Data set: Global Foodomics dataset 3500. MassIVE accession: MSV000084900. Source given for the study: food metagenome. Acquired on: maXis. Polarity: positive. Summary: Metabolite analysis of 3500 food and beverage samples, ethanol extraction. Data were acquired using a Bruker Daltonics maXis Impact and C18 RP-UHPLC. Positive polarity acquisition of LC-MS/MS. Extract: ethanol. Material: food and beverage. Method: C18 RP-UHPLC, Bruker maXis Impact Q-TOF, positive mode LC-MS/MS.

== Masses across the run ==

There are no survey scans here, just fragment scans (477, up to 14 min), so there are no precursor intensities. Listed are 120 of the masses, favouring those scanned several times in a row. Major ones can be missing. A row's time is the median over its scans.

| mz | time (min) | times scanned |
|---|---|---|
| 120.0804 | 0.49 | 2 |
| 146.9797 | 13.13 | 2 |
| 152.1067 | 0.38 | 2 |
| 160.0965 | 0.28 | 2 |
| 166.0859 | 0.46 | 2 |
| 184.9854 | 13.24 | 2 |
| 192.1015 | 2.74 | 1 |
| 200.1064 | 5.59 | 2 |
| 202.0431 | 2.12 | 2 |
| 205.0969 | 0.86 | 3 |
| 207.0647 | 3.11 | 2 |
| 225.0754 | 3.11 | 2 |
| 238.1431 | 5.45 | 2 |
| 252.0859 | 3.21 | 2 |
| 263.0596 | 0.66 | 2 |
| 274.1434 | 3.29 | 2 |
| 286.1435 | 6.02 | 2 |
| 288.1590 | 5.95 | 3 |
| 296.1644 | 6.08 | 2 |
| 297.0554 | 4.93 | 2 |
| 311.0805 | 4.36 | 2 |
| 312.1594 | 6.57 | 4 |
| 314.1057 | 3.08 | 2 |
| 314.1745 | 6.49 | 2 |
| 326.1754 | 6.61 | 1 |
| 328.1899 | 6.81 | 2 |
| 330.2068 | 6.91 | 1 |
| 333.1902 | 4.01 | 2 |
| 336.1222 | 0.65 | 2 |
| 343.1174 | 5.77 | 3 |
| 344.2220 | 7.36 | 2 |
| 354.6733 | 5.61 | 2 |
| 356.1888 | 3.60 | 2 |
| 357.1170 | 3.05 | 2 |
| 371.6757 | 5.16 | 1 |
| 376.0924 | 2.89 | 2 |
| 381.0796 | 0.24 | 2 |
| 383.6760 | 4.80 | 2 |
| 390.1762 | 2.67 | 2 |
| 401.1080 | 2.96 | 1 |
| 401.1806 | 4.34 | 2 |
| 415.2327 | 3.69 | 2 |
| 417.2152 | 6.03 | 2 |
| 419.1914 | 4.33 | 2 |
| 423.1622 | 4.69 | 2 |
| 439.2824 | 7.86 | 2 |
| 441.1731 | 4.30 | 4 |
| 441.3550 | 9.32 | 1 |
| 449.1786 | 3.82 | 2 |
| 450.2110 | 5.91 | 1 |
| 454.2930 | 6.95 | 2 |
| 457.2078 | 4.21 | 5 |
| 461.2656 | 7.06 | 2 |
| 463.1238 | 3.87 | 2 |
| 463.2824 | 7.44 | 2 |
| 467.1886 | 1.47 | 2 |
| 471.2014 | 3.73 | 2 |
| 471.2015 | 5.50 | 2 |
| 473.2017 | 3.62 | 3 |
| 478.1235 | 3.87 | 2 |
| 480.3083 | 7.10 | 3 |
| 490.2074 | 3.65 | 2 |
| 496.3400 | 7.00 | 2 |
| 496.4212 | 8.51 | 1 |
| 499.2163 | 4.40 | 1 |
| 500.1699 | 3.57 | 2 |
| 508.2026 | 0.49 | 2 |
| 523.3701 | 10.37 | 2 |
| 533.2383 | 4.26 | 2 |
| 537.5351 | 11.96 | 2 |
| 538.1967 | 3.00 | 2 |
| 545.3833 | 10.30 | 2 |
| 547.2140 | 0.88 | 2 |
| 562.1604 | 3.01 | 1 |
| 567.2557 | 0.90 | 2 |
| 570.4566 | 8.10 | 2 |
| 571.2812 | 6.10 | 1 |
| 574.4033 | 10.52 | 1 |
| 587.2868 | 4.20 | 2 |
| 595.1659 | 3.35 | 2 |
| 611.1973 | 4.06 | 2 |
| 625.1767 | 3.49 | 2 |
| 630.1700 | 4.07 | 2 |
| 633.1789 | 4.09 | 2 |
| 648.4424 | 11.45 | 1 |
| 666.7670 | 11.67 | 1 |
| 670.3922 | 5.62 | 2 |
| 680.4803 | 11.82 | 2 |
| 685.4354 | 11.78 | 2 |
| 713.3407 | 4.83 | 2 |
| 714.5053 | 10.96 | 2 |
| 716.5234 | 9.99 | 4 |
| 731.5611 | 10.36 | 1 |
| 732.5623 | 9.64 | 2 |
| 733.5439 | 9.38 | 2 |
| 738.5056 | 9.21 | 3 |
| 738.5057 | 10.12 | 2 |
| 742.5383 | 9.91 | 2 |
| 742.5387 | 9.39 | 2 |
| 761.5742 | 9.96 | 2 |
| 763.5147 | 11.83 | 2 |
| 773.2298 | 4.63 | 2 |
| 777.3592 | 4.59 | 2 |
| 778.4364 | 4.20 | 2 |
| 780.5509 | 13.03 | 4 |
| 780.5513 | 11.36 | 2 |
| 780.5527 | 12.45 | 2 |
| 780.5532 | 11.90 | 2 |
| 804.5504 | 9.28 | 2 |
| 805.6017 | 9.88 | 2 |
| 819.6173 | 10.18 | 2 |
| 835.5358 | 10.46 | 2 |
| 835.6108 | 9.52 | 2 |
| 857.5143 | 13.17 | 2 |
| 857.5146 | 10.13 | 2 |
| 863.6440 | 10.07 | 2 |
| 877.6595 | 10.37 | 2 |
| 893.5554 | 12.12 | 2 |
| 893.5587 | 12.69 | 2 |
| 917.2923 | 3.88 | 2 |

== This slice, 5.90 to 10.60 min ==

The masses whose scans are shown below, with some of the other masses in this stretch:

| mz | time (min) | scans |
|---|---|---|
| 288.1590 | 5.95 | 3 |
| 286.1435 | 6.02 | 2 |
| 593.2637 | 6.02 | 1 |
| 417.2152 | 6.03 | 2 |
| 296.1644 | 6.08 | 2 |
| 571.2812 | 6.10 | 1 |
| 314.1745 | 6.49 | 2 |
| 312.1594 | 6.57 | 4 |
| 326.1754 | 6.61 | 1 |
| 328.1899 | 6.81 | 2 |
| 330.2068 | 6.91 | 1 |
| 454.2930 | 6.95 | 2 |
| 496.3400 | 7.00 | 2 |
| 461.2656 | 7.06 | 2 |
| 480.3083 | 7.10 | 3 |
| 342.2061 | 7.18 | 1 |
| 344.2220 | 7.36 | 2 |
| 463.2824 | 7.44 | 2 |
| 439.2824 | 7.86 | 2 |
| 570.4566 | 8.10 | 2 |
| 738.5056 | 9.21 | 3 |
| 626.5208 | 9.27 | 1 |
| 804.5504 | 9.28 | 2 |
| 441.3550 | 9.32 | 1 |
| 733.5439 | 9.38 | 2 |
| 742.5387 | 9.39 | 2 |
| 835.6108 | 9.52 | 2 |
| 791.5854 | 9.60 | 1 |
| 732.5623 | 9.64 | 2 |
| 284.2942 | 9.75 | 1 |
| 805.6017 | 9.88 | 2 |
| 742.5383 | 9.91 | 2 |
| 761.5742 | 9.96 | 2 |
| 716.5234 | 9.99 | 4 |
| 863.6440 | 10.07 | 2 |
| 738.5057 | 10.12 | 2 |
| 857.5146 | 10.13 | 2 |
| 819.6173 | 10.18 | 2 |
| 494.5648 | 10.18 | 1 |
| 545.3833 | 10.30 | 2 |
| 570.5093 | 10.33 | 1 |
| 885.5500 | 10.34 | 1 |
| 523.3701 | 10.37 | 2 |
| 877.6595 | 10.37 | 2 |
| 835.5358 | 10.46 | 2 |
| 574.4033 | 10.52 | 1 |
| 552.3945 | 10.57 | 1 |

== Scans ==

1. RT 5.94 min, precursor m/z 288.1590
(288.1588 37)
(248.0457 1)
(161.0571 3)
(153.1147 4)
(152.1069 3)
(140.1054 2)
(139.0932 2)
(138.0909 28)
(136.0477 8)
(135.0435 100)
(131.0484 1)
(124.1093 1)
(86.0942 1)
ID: Putatively Piperanine (C17H21NO3, [M+H]+): O=C(C=CCCc1ccc2c(c1)OCO2)N1CCCCC1.
Peaks:
  131.0484 C9H7O+ loss of C8H15NO2
  135.0435 C8H7O2+ methylenedioxybenzyl or methoxybenzoyl
  138.0909 C8H12NO+ loss of C9H10O2
  152.1069 C9H14NO+ loss of C8H8O2
  288.1588 C17H22NO3+ (precursor)

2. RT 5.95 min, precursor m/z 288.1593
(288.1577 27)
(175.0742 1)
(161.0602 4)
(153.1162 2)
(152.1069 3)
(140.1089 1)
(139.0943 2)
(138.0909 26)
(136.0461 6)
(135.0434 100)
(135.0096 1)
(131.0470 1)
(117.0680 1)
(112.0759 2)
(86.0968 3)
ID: C17H21NO3, seen as [M+H]+. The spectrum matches Piperanine, O=C(C=CCCc1ccc2c(c1)OCO2)N1CCCCC1 (MSI level 2).
Peaks:
  135.0434 C8H7O2+ methylenedioxybenzyl or methoxybenzoyl
  138.0909 C8H12NO+ loss of C9H10O2
  152.1069 C9H14NO+ loss of C8H8O2
  161.0602 C10H9O2+ loss of C7H13NO
  175.0742 C11H11O2+ loss of C6H11NO
  288.1577 C17H22NO3+ (precursor)

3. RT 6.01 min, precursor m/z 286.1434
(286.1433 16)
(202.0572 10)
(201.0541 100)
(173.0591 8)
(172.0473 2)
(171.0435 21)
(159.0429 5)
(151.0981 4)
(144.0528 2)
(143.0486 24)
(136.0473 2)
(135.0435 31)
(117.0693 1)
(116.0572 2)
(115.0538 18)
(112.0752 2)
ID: Piperine, C17H19NO3, [M+H]+, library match (level 2). SMILES C1Oc2ccc(C=CC=CC(=O)N3CCCCC3)cc2O1.
Peaks:
  112.0752 C6H10NO+ loss of C11H10O2
  115.0538 C9H7+ loss of C8H13NO3
  117.0693 C9H9+ loss of C8H11NO3
  135.0435 C8H7O2+ loss of C9H13NO
  143.0486 C10H7O+ loss of C7H13NO2
  159.0429 C10H7O2+ loss of C7H13NO
  171.0435 C11H7O2+ loss of C6H13NO
  173.0591 C11H9O2+ loss of C6H11NO
  201.0541 C12H9O3+ loss of C5H11N
  286.1433 C17H20NO3+ (precursor)

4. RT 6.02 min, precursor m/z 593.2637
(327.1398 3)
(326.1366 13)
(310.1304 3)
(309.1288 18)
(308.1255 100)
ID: Comes out with scan 3, and together they fit one molecule, C17H19NO3, as [M+H]+ there and [2M+Na]+ here. That would make the ion C34H38N2NaO6+.
Peaks:
  308.1255 C17H19NNaO3+

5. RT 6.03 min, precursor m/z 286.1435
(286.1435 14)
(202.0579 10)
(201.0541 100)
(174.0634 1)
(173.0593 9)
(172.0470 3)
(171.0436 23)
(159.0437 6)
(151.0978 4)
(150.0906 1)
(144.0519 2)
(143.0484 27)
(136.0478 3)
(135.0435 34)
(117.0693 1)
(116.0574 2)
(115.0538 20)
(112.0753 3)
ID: Neutral formula C17H19NO3 ([M+H]+); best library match Piperine, SMILES O=C(C=CC=Cc1ccc2c(c1)OCO2)N1CCCCC1. A positional isomer or stereoisomer could give the same spectrum.
Peaks:
  112.0753 C6H10NO+ loss of C11H10O2
  115.0538 C9H7+ loss of C8H13NO3
  117.0693 C9H9+ loss of C8H11NO3
  135.0435 C8H7O2+ loss of C9H13NO
  143.0484 C10H7O+ loss of C7H13NO2
  150.0906 C9H12NO+ loss of C8H8O2
  159.0437 C10H7O2+ loss of C7H13NO
  171.0436 C11H7O2+ loss of C6H13NO
  173.0593 C11H9O2+ loss of C6H11NO
  201.0541 C12H9O3+ loss of C5H11N
  286.1435 C17H20NO3+ (precursor)

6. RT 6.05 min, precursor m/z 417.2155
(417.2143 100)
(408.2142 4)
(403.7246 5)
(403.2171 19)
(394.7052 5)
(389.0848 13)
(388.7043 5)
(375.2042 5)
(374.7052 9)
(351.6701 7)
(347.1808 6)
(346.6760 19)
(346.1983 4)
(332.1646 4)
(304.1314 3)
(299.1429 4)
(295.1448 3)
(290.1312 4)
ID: Precursor loses C2H2O to 375.2042.

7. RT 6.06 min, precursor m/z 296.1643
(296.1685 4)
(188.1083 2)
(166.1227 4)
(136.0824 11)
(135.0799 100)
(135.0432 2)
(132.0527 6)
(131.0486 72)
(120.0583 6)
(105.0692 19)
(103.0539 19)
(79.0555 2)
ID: Ion formula C19H22NO2+; adduct and structure open. (p = 1.00).
Peaks:
  103.0539 C8H7+ loss of C11H15NO2
  105.0692 C8H9+ loss of C11H13NO2
  131.0486 C9H7O+ loss of C10H15NO
  135.0799 C9H11O+ loss of C10H11NO
  166.1227 C10H16NO+ loss of C9H6O

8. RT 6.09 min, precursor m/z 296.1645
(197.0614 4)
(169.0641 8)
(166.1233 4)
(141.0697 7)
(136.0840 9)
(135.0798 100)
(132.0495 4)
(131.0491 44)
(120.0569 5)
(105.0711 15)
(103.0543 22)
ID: Ion formula C19H22NO2+; adduct and structure open. (p = 1.00).
Peaks:
  103.0543 C8H7+ loss of C11H15NO2
  131.0491 C9H7O+ loss of C10H15NO
  135.0798 C9H11O+ loss of C10H11NO
  141.0697 C11H9+ loss of C8H13NO2
  169.0641 C12H9O+ loss of C7H13NO

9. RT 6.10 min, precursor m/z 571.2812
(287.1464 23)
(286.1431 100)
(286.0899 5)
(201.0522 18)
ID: Elutes with scan 3, and the two masses fit one molecule, C17H19NO3, as [M+H]+ there and [2M+H]+ here. Tentatively Piperine, O=C(C=CC=Cc1ccc2c(c1)OCO2)N1CCCCC1 (C17H19NO3, [2M+H]+). This ion alone may not settle the call. (p = 0.56).
Peaks:
  286.1431 C17H20NO3+

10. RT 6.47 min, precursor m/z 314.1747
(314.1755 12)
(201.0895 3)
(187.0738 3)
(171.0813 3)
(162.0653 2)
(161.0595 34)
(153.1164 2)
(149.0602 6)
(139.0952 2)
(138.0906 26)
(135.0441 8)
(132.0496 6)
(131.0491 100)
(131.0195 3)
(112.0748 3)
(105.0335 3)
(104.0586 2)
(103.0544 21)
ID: Ion formula C19H24NO3+; adduct and structure open. (p = 1.00). Likely class: Benzodioxoles.
Peaks:
  103.0544 C8H7+
  131.0491 C9H7O+ loss of C10H17NO2
  135.0441 C8H7O2+ loss of C11H17NO
  138.0906 C8H12NO+ loss of C11H12O2
  149.0602 C9H9O2+ loss of C10H15NO
  161.0595 C10H9O2+ loss of C9H15NO
  314.1755 C19H24NO3+ (precursor)

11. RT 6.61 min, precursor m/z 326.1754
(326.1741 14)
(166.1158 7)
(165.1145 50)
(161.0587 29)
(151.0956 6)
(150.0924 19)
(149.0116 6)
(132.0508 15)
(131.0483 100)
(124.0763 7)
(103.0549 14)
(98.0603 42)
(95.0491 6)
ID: Tentatively O=C(C=CC=CCCC=Cc1ccc2c(c1)OCO2)N1CCCC1 (C20H23NO3, [M+H]+). (p = 0.70).
Peaks:
  95.0491 C6H7O+
  98.0603 C5H8NO+
  103.0549 C8H7+
  124.0763 C7H10NO+
  131.0483 C9H7O+ loss of C11H17NO2
  161.0587 C10H9O2+ loss of C10H15NO
  165.1145 C10H15NO+•
  326.1741 C20H24NO3+ (precursor)
Structure candidates for C20H23NO3 [M+H]+, most likely first:
  O=C(C=CC=CCCC=Cc1ccc2c(c1)OCO2)N1CCCC1, p=0.70
  none of these, p=0.30

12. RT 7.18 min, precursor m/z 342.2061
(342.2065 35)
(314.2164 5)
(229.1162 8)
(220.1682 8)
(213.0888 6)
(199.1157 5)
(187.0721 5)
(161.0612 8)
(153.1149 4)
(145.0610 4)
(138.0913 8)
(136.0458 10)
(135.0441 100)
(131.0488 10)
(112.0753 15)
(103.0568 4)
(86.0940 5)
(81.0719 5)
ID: Ion formula C21H28NO3+; adduct and structure open. A better scan would help confirm this. (p = 0.98).
Peaks:
  112.0753 C6H10NO+
  131.0488 C9H7O+
  135.0441 C8H7O2+
  138.0913 C8H12NO+
  220.1682 C14H22NO+ loss of C7H6O2
  342.2065 C21H28NO3+ (precursor)

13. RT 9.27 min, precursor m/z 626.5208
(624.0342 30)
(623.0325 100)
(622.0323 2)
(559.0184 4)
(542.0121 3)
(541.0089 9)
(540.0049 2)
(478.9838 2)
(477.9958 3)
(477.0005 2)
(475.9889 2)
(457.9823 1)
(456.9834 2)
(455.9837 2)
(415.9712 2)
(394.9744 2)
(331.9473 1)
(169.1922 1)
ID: Best ion formula, uncertain: C33H72NO9+. Much of the strong signal is not assigned to this ion.

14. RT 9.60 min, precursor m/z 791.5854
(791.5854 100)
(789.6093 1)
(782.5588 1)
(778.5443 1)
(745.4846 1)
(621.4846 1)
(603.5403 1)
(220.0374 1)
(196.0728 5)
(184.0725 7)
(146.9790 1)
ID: A weak lead: PC 34:2;O, C42H80NO9P, [M+NH4]+. A better scan would help confirm this. (p = 0.59).
Peaks:
  146.9790 C3HNO6+•
  184.0725 C5H15NO4P+
  196.0728 C6H15NO4P+
  220.0374 C7H11NO5P+
  621.4846 C34H70O7P+ loss of C8H14N2O2
  791.5854 C42H84N2O9P+ (precursor)

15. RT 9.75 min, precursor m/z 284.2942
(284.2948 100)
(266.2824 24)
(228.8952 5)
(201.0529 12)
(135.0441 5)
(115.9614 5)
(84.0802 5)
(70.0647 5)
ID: Likely formula C18H37NO ([M+H]+, ion C18H38NO+). (p = 0.81).
Peaks:
  70.0647 C4H8N+
  84.0802 C5H10N+
  266.2824 C18H36N+ loss of H2O
  284.2948 C18H38NO+ (precursor)

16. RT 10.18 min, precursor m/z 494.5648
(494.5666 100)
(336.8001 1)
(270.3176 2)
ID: Best ion formula, uncertain: C34H72N+. A better scan would help confirm this.

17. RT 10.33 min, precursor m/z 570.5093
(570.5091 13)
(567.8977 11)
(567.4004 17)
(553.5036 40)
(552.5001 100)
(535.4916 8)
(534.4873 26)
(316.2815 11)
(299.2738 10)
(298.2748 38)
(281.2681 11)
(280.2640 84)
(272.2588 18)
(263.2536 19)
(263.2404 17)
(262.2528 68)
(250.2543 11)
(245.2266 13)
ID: Likely formula C34H67NO5 ([M+H]+, ion C34H68NO5+). (p = 0.98).
Peaks:
  245.2266 C18H29+
  262.2528 C18H32N+
  272.2588 C16H34NO2+
  280.2640 C18H34NO+
  298.2748 C18H36NO2+
  299.2738 C22H35+
  534.4873 C34H64NO3+ loss of 2 H2O
  552.5001 C34H66NO4+ loss of H2O
  570.5091 C34H68NO5+ (precursor)

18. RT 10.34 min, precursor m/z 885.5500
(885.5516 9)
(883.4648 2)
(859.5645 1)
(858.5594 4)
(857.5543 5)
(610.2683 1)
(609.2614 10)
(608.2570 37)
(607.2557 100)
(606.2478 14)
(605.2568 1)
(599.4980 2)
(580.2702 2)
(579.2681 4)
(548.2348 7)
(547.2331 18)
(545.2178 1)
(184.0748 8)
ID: Likely formula C55H72N4O6 ([M+H]+, ion C55H73N4O6+). (p = 0.89).
Peaks:
  184.0748 C12H10NO+
  547.2331 C33H31N4O4+
  606.2478 C35H34N4O6+•
  607.2557 C35H35N4O6+
  857.5543 C54H73N4O5+ loss of CO
  885.5516 C55H73N4O6+ (precursor)

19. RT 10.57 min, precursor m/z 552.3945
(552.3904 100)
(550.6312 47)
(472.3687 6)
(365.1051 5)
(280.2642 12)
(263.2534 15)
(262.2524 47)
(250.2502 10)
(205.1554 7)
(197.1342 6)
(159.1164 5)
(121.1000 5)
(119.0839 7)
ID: Low-mass fragments fit 159.1164 C12H15+, 121.1000 C9H13+.

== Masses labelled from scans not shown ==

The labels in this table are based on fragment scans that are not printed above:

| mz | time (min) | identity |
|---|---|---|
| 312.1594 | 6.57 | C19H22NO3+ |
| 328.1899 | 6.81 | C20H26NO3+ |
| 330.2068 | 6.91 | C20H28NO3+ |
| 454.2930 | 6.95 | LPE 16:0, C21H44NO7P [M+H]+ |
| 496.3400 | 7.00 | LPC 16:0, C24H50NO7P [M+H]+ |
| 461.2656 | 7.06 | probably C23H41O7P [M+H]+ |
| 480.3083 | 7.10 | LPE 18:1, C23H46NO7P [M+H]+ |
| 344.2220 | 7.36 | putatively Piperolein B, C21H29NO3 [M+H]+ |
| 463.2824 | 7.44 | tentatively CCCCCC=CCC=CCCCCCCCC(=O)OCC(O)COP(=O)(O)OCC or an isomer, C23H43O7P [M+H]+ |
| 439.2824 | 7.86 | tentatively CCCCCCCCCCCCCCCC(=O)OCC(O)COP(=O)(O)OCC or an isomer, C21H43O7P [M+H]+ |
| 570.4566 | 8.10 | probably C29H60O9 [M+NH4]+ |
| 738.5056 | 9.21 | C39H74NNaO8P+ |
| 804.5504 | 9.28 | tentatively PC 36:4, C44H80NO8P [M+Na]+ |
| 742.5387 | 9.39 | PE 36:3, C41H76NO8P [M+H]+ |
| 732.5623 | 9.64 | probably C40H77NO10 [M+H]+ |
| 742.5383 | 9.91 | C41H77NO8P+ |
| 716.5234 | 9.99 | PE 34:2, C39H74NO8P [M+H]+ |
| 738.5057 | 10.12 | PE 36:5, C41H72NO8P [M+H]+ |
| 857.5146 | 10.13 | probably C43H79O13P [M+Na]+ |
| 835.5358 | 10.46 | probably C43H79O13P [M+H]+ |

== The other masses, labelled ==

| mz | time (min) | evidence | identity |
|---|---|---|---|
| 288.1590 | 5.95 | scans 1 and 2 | putatively Piperanine, C17H21NO3 [M+H]+ |
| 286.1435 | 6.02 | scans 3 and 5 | putatively Piperine, C17H19NO3 [M+H]+ |
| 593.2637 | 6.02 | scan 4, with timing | probably [2M+Na]+ of the molecule that gives 286.1435 (putatively Piperine) |
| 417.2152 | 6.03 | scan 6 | unassigned |
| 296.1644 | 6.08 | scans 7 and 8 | C19H22NO2+ |
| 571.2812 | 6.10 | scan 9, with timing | probably [2M+H]+ of the molecule that gives 286.1435 (putatively Piperine) |
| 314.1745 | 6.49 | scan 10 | C19H24NO3+ |
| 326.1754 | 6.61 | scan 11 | tentatively O=C(C=CC=CCCC=Cc1ccc2c(c1)OCO2)N1CCCC1, C20H23NO3 [M+H]+ |
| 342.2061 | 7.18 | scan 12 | probably C21H28NO3+ |
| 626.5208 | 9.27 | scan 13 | tentatively C33H72NO9+ (the spectrum may be mixed) |
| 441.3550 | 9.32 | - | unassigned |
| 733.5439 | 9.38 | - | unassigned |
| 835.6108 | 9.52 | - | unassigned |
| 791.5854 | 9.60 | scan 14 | tentatively PC 34:2;O, C42H80NO9P [M+NH4]+ |
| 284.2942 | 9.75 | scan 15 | probably C18H37NO [M+H]+ |
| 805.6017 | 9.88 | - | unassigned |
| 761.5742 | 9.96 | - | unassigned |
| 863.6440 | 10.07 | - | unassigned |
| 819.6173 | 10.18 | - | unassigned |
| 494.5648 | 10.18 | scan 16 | tentatively C34H72N+ |
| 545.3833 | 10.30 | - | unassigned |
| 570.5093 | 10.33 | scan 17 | probably C34H67NO5 [M+H]+ |
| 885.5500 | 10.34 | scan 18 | probably C55H72N4O6 [M+H]+ |
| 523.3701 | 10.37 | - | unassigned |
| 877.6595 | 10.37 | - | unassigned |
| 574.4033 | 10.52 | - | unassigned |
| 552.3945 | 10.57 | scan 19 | unassigned |

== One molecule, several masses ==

- At 6.02 min, 3 masses probably come from one molecule, putatively Piperine (C17H19NO3): 286.1435 [M+H]+, 571.2812 [2M+H]+ and 593.2637 [2M+Na]+.